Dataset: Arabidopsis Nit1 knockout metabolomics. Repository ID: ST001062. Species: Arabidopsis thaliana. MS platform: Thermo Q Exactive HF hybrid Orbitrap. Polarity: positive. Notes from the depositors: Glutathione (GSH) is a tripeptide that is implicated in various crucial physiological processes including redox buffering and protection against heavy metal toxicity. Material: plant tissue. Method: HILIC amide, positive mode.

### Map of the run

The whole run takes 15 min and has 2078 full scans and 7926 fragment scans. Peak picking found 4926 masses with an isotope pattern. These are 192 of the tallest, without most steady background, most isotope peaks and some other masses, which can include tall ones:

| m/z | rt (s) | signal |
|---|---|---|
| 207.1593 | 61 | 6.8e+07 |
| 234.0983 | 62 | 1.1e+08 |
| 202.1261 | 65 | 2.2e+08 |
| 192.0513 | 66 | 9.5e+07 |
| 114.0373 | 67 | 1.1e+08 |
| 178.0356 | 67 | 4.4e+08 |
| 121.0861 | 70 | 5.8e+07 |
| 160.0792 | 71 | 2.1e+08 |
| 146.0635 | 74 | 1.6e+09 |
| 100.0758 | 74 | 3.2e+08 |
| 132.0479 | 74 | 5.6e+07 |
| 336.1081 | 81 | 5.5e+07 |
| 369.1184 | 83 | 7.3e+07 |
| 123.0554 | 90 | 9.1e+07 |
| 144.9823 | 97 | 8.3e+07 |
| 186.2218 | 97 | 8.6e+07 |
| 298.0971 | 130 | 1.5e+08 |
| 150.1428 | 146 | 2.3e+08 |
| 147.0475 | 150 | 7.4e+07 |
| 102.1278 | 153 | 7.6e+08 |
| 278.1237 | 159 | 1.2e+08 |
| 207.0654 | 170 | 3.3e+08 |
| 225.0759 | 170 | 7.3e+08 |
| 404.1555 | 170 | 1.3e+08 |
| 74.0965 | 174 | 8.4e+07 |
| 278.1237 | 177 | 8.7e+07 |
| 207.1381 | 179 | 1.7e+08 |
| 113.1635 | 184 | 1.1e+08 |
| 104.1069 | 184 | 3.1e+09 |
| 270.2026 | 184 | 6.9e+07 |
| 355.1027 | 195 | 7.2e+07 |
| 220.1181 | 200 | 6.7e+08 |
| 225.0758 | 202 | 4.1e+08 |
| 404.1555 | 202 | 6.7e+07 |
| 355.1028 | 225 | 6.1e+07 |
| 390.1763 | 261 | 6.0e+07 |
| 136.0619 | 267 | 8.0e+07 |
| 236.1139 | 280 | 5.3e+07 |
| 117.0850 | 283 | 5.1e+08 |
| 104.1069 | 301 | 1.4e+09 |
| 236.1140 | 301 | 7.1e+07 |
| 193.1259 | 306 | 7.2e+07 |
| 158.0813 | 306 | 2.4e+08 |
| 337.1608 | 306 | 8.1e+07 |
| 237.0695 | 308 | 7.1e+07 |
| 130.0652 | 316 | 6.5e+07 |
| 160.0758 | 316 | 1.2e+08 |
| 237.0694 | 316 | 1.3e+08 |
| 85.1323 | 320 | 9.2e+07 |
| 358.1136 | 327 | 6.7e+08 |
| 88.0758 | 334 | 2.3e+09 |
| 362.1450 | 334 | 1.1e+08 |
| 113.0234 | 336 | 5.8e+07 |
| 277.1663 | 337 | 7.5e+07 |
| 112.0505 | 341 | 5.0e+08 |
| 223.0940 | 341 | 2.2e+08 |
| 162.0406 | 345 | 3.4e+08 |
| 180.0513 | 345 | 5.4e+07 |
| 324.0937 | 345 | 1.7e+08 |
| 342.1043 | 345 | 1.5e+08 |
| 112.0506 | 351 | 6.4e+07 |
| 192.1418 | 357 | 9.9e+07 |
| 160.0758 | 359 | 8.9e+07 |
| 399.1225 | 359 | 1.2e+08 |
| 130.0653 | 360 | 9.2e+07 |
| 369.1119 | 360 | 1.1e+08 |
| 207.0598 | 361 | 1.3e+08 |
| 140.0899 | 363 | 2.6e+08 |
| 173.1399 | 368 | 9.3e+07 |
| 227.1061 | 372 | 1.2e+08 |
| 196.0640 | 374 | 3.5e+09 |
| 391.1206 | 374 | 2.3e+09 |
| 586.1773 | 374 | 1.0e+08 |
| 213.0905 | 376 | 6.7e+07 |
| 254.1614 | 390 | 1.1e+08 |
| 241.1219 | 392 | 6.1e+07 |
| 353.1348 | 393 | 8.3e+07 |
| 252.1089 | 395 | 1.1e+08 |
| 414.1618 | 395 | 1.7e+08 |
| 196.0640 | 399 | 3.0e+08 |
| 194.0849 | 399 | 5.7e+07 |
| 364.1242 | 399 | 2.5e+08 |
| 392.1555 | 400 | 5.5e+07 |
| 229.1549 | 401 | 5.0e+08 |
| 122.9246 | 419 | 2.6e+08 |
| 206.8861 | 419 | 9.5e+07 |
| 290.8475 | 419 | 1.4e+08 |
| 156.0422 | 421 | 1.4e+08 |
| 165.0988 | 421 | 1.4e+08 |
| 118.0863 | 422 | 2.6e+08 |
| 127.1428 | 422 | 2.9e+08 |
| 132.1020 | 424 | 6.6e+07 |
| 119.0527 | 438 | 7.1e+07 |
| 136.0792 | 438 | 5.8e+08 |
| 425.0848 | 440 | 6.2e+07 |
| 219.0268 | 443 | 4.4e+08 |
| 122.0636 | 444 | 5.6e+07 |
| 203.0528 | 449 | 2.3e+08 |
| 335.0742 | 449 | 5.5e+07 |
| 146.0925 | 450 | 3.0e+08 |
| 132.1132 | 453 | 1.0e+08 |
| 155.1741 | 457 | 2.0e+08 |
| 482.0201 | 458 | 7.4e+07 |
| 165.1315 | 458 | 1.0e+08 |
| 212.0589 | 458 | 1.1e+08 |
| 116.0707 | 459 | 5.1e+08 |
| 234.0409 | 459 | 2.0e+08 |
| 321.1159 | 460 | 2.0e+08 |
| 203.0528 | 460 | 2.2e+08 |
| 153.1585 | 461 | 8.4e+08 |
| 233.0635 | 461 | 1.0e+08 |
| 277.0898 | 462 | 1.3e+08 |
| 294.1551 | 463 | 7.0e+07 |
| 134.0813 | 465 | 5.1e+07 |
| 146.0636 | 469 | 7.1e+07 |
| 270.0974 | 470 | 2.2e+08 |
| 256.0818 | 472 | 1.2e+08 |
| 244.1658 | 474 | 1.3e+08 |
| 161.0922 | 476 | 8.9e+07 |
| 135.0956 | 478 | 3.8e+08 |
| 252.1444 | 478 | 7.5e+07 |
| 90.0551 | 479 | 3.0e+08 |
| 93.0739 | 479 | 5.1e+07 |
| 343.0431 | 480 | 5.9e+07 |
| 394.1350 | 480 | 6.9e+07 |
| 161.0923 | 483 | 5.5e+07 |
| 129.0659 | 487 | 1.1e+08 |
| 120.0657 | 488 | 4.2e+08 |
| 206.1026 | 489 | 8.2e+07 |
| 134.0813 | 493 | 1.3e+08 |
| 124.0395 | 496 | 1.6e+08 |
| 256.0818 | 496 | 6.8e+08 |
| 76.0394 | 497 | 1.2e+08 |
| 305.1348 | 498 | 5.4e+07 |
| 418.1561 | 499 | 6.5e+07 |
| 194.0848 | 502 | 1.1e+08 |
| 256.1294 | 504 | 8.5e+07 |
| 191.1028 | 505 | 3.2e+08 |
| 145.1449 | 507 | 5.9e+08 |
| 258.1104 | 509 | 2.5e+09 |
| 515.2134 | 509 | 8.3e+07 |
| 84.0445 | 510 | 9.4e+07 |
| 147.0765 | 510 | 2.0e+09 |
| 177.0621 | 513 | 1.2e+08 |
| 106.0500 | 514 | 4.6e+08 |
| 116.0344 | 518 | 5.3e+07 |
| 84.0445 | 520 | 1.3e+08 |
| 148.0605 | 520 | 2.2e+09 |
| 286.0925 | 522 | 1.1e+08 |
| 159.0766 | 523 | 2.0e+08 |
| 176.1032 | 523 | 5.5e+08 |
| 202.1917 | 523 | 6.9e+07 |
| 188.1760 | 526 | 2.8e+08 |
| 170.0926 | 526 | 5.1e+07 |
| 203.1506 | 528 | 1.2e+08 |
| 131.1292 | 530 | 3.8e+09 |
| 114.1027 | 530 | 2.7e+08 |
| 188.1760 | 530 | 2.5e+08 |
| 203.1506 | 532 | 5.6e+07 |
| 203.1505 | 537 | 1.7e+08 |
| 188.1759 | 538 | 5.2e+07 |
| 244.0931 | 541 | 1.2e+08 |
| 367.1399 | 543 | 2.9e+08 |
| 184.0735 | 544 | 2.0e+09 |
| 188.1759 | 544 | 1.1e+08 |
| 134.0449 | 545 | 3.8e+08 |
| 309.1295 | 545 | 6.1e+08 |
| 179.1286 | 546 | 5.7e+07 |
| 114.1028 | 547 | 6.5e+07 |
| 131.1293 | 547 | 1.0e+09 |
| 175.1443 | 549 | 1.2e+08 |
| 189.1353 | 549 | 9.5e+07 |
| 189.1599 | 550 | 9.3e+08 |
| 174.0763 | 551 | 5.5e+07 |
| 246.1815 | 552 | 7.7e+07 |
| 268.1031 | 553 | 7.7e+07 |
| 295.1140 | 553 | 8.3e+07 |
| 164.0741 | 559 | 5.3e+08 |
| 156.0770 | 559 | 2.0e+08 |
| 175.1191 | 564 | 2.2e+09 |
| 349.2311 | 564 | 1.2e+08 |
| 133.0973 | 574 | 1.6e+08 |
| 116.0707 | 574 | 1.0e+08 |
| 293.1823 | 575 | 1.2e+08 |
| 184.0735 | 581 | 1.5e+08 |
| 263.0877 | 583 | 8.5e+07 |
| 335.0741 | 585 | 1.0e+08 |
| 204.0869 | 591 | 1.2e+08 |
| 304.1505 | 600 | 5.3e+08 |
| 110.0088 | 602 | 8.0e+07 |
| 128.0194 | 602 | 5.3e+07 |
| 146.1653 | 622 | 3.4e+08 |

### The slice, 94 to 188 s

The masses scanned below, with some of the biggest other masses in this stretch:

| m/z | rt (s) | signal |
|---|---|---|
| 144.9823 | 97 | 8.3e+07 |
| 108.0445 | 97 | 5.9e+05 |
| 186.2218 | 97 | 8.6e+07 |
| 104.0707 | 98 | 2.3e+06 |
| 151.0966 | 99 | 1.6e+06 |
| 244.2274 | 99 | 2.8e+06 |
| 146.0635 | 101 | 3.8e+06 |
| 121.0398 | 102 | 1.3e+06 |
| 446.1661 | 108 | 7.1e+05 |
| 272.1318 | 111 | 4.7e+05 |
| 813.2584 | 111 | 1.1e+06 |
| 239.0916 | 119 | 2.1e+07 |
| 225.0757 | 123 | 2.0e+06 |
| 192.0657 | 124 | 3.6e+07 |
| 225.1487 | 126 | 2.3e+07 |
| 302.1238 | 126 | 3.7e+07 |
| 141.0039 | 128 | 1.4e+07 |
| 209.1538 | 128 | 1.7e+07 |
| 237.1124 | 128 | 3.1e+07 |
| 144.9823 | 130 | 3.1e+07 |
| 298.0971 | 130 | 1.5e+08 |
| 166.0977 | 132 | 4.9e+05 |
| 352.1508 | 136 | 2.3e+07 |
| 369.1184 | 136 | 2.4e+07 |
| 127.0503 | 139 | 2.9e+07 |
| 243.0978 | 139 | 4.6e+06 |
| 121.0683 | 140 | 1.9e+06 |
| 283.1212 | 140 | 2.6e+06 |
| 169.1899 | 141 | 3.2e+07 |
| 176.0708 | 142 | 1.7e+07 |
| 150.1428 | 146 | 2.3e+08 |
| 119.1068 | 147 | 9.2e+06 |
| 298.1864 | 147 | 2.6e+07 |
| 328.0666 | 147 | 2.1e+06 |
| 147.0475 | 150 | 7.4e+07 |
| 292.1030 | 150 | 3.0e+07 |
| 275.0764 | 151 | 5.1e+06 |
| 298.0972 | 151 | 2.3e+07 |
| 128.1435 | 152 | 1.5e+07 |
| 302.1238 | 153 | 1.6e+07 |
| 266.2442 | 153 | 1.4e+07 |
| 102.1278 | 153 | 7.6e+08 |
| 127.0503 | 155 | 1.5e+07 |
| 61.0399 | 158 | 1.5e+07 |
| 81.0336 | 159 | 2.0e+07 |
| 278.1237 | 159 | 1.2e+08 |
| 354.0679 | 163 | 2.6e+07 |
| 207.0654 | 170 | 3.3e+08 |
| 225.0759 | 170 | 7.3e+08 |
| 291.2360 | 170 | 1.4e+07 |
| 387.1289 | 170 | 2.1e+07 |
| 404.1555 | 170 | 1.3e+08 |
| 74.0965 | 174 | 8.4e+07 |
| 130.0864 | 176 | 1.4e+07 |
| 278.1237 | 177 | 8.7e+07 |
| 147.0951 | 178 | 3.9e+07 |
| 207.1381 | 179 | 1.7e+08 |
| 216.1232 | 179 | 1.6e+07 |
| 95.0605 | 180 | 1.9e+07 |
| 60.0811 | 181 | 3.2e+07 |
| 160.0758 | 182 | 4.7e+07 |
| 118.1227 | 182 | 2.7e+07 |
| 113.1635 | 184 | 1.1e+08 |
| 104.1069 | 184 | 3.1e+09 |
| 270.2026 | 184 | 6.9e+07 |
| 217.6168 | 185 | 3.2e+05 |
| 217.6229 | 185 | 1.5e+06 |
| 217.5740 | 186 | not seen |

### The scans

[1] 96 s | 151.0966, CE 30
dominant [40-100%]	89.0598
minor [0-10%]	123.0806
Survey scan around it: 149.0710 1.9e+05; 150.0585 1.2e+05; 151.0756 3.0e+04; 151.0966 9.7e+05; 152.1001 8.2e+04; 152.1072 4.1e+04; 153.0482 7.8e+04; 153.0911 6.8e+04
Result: Likely Triethylene glycol, OCCOCCOCCO (C6H14O4, [M+H]+). Class: Organooxygen compounds.
Chance of each structure for C6H14O4 [M+H]+:
  0.73 Triethylene glycol, OCCOCCOCCO
  0.27 not listed
Peak assignments:
  89.0598 = C4H9O2+ loss of C2H6O2

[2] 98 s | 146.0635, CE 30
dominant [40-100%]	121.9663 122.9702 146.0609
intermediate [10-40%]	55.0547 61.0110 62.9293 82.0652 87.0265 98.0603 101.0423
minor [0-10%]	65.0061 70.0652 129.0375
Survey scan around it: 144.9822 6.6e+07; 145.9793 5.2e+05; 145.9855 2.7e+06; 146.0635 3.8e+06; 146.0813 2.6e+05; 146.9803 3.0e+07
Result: By mass alone: 98.0603 C5H8NO+, 82.0652 C5H8N+, 70.0652 C4H8N+, 55.0547 C4H7+. The spectrum may be mixed.

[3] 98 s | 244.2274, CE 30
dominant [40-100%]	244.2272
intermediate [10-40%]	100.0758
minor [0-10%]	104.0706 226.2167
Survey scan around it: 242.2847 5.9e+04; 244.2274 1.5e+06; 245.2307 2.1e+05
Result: Ion C14H30NO2+, likely [M+H]+ of C14H29NO2; structure open.
Peak assignments:
  100.0758 = C5H10NO+
  104.0706 = C4H10NO2+
  226.2167 = C14H28NO+ loss of H2O
  244.2272 = C14H30NO2+ precursor

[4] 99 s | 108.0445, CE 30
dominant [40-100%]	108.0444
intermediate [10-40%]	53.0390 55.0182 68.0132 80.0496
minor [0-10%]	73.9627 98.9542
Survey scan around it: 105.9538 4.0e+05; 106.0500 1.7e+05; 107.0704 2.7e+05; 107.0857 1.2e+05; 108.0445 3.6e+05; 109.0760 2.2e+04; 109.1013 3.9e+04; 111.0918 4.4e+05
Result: Ion formula probably C6H6NO+.
Chance of each structure for C6H7NO2 [M+H-H2O]+:
  0.17 3-amino-4-hydroxycyclohexa-2,5-dien-1-one, NC1=CC(=O)C=CC1O
  0.07 6-(hydroxymethyl)pyridin-3-ol, OCc1ccc(O)cn1
  0.05 2-(hydroxymethyl)-3H-pyridin-4-one, O=C1C=CN=C(CO)C1
  0.71 not listed
Peak assignments:
  53.0390 = C4H5+ loss of C2HNO
  55.0182 = C3H3O+ loss of C3H3N
  68.0132 = C3H2NO+ loss of C3H4
  80.0496 = C5H6N+ loss of CO
  108.0444 = C6H6NO+ precursor

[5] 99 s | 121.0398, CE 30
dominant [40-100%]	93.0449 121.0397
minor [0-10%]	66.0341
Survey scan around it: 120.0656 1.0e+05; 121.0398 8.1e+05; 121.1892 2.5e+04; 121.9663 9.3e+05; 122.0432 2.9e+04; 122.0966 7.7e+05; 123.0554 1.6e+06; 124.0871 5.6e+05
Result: Ion C6H5N2O+, likely [M+H]+ of C6H4N2O; structure open.
Chance of each structure for C6H4N2O [M+H]+:
  0.06 pyrrolo[1,2-b]pyrazol-4-one, O=C1C=Cn2nccc21
  0.04 2-formylpyrrole-1-carbonitrile, N#Cn1cccc1C=O
  0.90 not listed
Peak assignments:
  66.0341 = C4H4N+ loss of C2HNO
  93.0449 = C5H5N2+ loss of CO
  121.0397 = C6H5N2O+ precursor

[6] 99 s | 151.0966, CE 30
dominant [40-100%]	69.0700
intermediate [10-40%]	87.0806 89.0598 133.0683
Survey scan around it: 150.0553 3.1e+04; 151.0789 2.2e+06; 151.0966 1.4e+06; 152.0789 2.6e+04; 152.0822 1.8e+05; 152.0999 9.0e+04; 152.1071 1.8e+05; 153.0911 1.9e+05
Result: [M+H]+ of C6H14O4; best candidate, uncertain: Triethylene glycol, OCCOCCOCCO. Class: Organooxygen compounds. The spectrum may be mixed.
Chance of each structure for C6H14O4 [M+H]+:
  0.56 Triethylene glycol, OCCOCCOCCO
  0.04 1-[1-(1-hydroxyethoxy)ethoxy]ethanol, CC(O)OC(C)OC(C)O
  0.03 1-[1-(2-hydroxyethoxy)ethoxy]ethanol, CC(O)OC(C)OCCO
  0.37 not listed
Peak assignments:
  69.0700 = C5H9+
  87.0806 = C5H11O+ loss of CH2O2 + H2O
  89.0598 = C4H9O2+ loss of C2H6O2

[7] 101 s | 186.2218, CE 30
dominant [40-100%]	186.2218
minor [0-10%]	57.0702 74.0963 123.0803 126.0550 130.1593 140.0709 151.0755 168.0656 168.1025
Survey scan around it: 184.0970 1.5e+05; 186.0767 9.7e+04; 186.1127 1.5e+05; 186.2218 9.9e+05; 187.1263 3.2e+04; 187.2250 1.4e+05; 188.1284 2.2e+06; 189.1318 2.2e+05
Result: Ion formula C12H28N+; adduct and structure open.

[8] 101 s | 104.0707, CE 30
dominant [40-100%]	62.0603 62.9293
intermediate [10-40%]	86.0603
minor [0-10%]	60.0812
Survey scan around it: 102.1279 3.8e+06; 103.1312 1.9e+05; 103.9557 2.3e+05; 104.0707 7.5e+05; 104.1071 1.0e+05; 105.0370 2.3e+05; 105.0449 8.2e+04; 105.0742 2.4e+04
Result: Ion formula C4H10NO2+; adduct and structure open. Much of the strong signal is not assigned to this ion.

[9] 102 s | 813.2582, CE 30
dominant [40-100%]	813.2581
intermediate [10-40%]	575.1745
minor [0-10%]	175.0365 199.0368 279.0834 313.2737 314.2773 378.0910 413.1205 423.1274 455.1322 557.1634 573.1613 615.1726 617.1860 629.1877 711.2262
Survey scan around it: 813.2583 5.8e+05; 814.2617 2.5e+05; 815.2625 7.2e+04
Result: Ion C38H46NaO18+, likely [M+Na]+ of C38H46O18; structure open. This ion alone may not settle the call.
Peak assignments:
  175.0365 = C8H8NaO3+
  199.0368 = C10H8NaO3+
  279.0834 = C12H16NaO6+
  313.2737 = C19H37O3+
  413.1205 = C20H22NaO8+
  423.1274 = C18H24NaO10+
  455.1322 = C22H24NaO9+
  557.1634 = C26H30NaO12+
  573.1613 = C28H29O13+
  575.1745 = C26H32NaO13+
  615.1726 = C30H31O14+
  629.1877 = C31H33O14+
  711.2262 = C34H40NaO15+
  813.2581 = C38H46NaO18+ precursor

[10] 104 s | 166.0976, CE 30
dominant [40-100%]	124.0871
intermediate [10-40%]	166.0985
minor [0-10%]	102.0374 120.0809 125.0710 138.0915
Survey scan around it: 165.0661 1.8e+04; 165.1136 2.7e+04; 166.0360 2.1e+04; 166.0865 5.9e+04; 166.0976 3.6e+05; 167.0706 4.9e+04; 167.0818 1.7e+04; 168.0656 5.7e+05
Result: Ion C8H12N3O+, likely [M+H]+ of C8H11N3O; structure open.
Peak assignments:
  124.0871 = C6H10N3+ loss of C2H2O
  125.0710 = C6H9N2O+ loss of C2H3N
  166.0985 = C8H12N3O+ precursor

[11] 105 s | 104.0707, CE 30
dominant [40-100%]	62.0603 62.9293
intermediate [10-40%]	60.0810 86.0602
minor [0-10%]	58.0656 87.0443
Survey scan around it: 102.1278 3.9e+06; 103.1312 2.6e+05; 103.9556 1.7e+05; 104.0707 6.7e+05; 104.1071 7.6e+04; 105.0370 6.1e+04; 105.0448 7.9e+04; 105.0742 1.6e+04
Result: Ion formula C4H10NO2+; adduct and structure open.

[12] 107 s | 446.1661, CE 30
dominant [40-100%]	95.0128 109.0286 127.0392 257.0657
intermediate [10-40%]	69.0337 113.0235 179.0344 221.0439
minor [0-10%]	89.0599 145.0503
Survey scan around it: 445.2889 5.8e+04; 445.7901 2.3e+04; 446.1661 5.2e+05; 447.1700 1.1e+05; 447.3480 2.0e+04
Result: Ion C19H28NO11+, likely [M+NH4]+ of C19H24O11; structure open.
Peak assignments:
  69.0337 = C4H5O+
  89.0599 = C4H9O2+
  95.0128 = C5H3O2+
  109.0286 = C6H5O2+
  113.0235 = C5H5O3+
  127.0392 = C6H7O3+
  145.0503 = C6H9O4+
  179.0344 = C9H7O4+
  221.0439 = C11H9O5+
  257.0657 = C11H13O7+

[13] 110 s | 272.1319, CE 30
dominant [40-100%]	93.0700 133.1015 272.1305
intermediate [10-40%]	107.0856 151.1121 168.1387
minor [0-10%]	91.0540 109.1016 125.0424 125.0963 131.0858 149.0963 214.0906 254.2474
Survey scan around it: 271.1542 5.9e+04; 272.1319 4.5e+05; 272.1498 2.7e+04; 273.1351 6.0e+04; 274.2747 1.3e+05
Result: Ion formula probably C13H22NO3S+.
Peak assignments:
  91.0540 = C7H7+
  93.0700 = C7H9+
  107.0856 = C8H11+
  109.1016 = C8H13+
  125.0424 = C7H9S+
  125.0963 = C8H13O+
  131.0858 = C10H11+
  133.1015 = C10H13+
  149.0963 = C10H13O+
  151.1121 = C10H15O+
  168.1387 = C10H18NO+
  214.0906 = C10H16NO2S+ loss of C3H6O
  272.1305 = C13H22NO3S+ precursor

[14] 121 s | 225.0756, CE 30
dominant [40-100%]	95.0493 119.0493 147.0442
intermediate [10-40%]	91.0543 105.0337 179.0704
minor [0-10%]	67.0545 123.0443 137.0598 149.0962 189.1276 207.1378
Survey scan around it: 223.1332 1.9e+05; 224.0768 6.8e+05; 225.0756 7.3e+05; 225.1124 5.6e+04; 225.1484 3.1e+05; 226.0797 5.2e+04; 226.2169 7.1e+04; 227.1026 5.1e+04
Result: Ion C11H13O5+, likely [M+H]+ of C11H12O5; structure open.
Peak assignments:
  67.0545 = C5H7+
  91.0543 = C7H7+
  95.0493 = C6H7O+
  105.0337 = C7H5O+
  119.0493 = C8H7O+
  123.0443 = C7H7O2+
  137.0598 = C8H9O2+ loss of C3H4O3
  147.0442 = C9H7O2+ loss of C2H6O3
  179.0704 = C10H11O3+ loss of CH2O2

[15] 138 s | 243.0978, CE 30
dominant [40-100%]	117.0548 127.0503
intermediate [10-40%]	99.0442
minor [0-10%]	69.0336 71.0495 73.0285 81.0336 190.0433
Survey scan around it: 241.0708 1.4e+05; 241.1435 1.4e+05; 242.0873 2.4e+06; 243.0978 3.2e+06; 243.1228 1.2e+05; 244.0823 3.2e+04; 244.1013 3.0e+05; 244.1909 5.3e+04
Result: Thymidine, C10H14N2O5, [M+H]+, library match (level 2). SMILES Cc1cn(C2CC(O)C(CO)O2)c(=O)nc1O. (Pyrimidine nucleosides).
Peak assignments:
  69.0336 = C4H5O+
  71.0495 = C4H7O+
  73.0285 = C3H5O2+
  81.0336 = C5H5O+
  99.0442 = C5H7O2+
  117.0548 = C5H9O3+
  127.0503 = C5H7N2O2+

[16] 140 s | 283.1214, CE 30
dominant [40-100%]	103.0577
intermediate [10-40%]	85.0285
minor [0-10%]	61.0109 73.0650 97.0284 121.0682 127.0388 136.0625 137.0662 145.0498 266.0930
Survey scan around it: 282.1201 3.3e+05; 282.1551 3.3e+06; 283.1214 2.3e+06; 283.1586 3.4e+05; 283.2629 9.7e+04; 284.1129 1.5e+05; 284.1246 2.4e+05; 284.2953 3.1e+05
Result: Ion C11H23O6S+, likely [M+H]+ of C11H22O6S; structure open.
Chance of each structure for C11H22O6S [M+H]+:
  0.12 CSCCCCOC1OC(CO)C(O)C(O)C1O (in silico)
  0.88 not listed
Peak assignments:
  61.0109 = C2H5S+
  73.0650 = C4H9O+
  85.0285 = C4H5O2+
  97.0284 = C5H5O2+
  103.0577 = C5H11S+
  121.0682 = C5H13OS+
  127.0388 = C6H7O3+
  145.0498 = C6H9O4+

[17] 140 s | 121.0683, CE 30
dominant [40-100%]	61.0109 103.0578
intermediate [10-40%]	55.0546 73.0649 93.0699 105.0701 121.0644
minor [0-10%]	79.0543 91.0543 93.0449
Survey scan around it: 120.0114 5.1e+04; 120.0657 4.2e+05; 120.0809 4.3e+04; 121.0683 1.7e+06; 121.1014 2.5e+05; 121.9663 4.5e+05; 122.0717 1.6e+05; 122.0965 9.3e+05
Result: Ion C5H13OS+, likely [M+H]+ of C5H12OS; structure open. Class: Organooxygen compounds.
Chance of each structure for C5H12OS [M+H]+:
  0.45 4-methylsulanylbutan-2-ol, CSCCC(C)O
  0.55 not listed
Peak assignments:
  55.0546 = C4H7+
  61.0109 = C2H5S+ loss of C3H8O
  73.0649 = C4H9O+ loss of CH4S
  103.0578 = C5H11S+ loss of H2O

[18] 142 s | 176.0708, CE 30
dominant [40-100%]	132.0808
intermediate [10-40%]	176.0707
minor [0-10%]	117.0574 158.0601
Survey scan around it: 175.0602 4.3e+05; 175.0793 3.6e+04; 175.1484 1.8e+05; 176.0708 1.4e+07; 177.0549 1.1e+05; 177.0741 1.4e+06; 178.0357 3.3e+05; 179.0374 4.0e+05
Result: Ion formula C10H10NO2+; adduct and structure open. Class: Indoles and derivatives.
Peak assignments:
  132.0808 = C9H10N+ loss of CO2
  158.0601 = C10H8NO+ loss of H2O
  176.0707 = C10H10NO2+ precursor

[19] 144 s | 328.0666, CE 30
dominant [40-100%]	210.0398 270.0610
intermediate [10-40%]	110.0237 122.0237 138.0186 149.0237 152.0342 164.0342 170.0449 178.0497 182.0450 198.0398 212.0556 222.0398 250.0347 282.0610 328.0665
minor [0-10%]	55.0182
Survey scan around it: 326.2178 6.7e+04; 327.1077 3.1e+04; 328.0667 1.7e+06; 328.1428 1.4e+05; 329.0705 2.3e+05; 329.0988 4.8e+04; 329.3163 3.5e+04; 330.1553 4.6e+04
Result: Ion formula C13H14NO9+; adduct and structure open.
Peak assignments:
  55.0182 = C3H3O+
  110.0237 = C5H4NO2+
  122.0237 = C6H4NO2+
  138.0186 = C6H4NO3+
  149.0237 = C8H5O3+
  152.0342 = C7H6NO3+
  164.0342 = C8H6NO3+
  170.0449 = C7H8NO4+
  178.0497 = C9H8NO3+
  182.0450 = C8H8NO4+
  198.0398 = C8H8NO5+
  210.0398 = C9H8NO5+
  212.0556 = C9H10NO5+
  222.0398 = C10H8NO5+
  250.0347 = C11H8NO6+ loss of C2H6O3
  270.0610 = C11H12NO7+ loss of C2H2O2
  282.0610 = C12H12NO7+ loss of CH2O2
  328.0665 = C13H14NO9+ precursor

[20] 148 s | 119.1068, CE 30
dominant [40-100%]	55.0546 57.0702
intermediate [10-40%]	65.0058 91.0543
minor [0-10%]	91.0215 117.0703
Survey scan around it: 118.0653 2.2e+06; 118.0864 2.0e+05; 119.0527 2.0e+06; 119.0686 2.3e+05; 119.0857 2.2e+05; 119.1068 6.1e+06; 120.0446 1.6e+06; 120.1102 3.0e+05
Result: Ion C6H15O2+, likely [M+H]+ of C6H14O2; structure open. Class: Organooxygen compounds.
Chance of each structure for C6H14O2 [M+H]+:
  0.35 1,6-hexanediol, OCCCCCCO
  0.07 4-Methyl-1,2-dihydroxypentane, CC(C)CC(O)CO
  0.05 1,2-Hexanediol, CCCCC(O)CO
  0.53 not listed
Peak assignments:
  55.0546 = C4H7+
  57.0702 = C4H9+ loss of C2H6O2

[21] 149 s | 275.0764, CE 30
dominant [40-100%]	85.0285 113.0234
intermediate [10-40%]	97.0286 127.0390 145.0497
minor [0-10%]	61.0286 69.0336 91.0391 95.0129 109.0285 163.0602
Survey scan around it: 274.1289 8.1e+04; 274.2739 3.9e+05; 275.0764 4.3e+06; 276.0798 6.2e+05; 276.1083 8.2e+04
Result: Ion C11H15O8+, likely [M+H]+ of C11H14O8; structure open. Class: Organooxygen compounds.
Chance of each structure for C11H14O8 [M+H]+:
  0.22 Erigeroside, O=c1ccocc1OC1OC(CO)C(O)C(O)C1O
  0.13 O=C(OC1OC(CO)C(O)C(O)C1O)c1ccco1 (in silico)
  0.65 not listed
Peak assignments:
  61.0286 = C2H5O2+
  69.0336 = C4H5O+
  85.0285 = C4H5O2+
  91.0391 = C3H7O3+
  95.0129 = C5H3O2+
  97.0286 = C5H5O2+
  109.0285 = C6H5O2+
  113.0234 = C5H5O3+
  127.0390 = C6H7O3+
  145.0497 = C6H9O4+
  163.0602 = C6H11O5+

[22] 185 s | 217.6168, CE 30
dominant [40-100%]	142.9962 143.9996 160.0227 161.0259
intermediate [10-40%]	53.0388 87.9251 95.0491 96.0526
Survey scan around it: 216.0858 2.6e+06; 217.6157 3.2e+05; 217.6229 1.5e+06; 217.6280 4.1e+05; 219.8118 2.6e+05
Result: No confident match or formula. The spectrum may be mixed.

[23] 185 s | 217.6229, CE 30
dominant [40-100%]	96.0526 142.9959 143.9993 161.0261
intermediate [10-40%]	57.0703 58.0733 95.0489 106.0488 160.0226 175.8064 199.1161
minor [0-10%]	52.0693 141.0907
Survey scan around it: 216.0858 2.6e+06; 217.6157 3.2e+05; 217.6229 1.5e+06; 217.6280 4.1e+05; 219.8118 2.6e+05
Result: Unknown.

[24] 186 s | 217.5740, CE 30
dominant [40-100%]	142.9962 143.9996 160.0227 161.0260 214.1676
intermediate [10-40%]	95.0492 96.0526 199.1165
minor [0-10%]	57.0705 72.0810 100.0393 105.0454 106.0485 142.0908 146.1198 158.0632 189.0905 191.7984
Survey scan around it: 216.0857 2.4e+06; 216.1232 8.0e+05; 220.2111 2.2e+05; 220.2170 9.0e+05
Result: No confident match or formula.

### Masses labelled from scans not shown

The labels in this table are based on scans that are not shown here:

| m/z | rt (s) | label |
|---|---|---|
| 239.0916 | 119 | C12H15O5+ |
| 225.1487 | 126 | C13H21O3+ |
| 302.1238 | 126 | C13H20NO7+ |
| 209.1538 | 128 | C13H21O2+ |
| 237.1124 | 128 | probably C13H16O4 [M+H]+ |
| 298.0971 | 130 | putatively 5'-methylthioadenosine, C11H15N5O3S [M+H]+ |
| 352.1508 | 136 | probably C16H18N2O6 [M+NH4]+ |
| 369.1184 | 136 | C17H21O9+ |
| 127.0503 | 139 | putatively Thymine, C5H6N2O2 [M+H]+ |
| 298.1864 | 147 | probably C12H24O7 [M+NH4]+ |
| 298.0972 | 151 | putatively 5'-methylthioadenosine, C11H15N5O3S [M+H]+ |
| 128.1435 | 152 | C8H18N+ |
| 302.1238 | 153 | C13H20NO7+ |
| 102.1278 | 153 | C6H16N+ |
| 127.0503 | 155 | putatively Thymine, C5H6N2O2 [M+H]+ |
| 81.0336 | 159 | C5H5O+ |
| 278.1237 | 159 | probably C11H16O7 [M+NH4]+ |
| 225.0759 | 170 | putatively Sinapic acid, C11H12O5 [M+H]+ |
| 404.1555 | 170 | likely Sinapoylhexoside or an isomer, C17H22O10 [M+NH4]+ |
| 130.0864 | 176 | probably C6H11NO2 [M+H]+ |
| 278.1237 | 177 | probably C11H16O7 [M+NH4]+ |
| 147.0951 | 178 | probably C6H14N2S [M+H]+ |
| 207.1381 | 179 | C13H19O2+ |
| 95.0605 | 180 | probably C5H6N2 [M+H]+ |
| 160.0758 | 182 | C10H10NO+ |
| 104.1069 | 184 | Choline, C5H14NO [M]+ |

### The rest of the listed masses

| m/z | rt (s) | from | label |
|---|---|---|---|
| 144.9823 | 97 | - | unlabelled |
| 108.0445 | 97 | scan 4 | tentatively C6H6NO+ |
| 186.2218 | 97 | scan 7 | probably C12H28N+ |
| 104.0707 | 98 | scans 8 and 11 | probably C4H10NO2+ (the spectrum may be mixed) |
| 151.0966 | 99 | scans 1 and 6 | likely Triethylene glycol, C6H14O4 [M+H]+, usually a lab contaminant |
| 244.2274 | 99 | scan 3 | probably C14H29NO2 [M+H]+ |
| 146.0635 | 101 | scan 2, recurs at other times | unlabelled (perhaps background, or a peak's tail) |
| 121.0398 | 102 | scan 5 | probably C6H4N2O [M+H]+ |
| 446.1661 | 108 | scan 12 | probably C19H24O11 [M+NH4]+ |
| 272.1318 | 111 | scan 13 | tentatively C13H22NO3S+ |
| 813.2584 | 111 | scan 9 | probably C38H46O18 [M+Na]+ |
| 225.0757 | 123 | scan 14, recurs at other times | probably C11H12O5 [M+H]+ (perhaps background, or a peak's tail) |
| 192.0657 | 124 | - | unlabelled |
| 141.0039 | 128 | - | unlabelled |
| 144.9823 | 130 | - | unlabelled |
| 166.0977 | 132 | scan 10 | probably C8H11N3O [M+H]+ |
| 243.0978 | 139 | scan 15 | putatively Thymidine, C10H14N2O5 [M+H]+ |
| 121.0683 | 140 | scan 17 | probably C5H12OS [M+H]+ |
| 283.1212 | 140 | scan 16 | probably C11H22O6S [M+H]+ |
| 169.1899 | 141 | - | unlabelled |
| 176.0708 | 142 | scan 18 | C10H10NO2+ |
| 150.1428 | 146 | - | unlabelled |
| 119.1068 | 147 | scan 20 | probably C6H14O2 [M+H]+ |
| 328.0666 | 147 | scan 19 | C13H14NO9+ |
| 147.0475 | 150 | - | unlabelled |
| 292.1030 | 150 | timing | probably [M+NH4]+ of the molecule that gives 275.0764 (C11H14O8) |
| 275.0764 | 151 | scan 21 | probably C11H14O8 [M+H]+ |
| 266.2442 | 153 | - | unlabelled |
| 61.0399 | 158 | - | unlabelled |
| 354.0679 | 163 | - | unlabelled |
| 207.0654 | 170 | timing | probably [M+H-H2O]+ of the molecule that gives 225.0759 (putatively Sinapic acid) |
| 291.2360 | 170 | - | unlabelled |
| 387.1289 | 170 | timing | probably [M+H]+ of the molecule that gives 404.1555 (likely Sinapoylhexoside or an isomer) |
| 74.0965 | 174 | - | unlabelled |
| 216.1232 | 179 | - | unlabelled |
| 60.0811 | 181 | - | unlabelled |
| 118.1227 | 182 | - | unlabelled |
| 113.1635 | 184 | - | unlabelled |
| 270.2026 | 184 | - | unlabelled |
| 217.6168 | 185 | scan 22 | unlabelled |
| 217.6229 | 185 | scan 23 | unlabelled |
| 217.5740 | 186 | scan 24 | unlabelled |

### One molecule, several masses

- At 151 s, 2 masses probably come from one molecule, C11H14O8: 275.0764 [M+H]+ and 292.1030 [M+NH4]+.
- At 170 s, 2 masses probably come from one molecule, putatively Sinapic acid (C11H12O5): 225.0759 [M+H]+ and 207.0654 [M+H-H2O]+.
- At 170 s, 2 masses probably come from one molecule, likely Sinapoylhexoside or an isomer (C17H22O10): 404.1555 [M+NH4]+ and 387.1289 [M+H]+.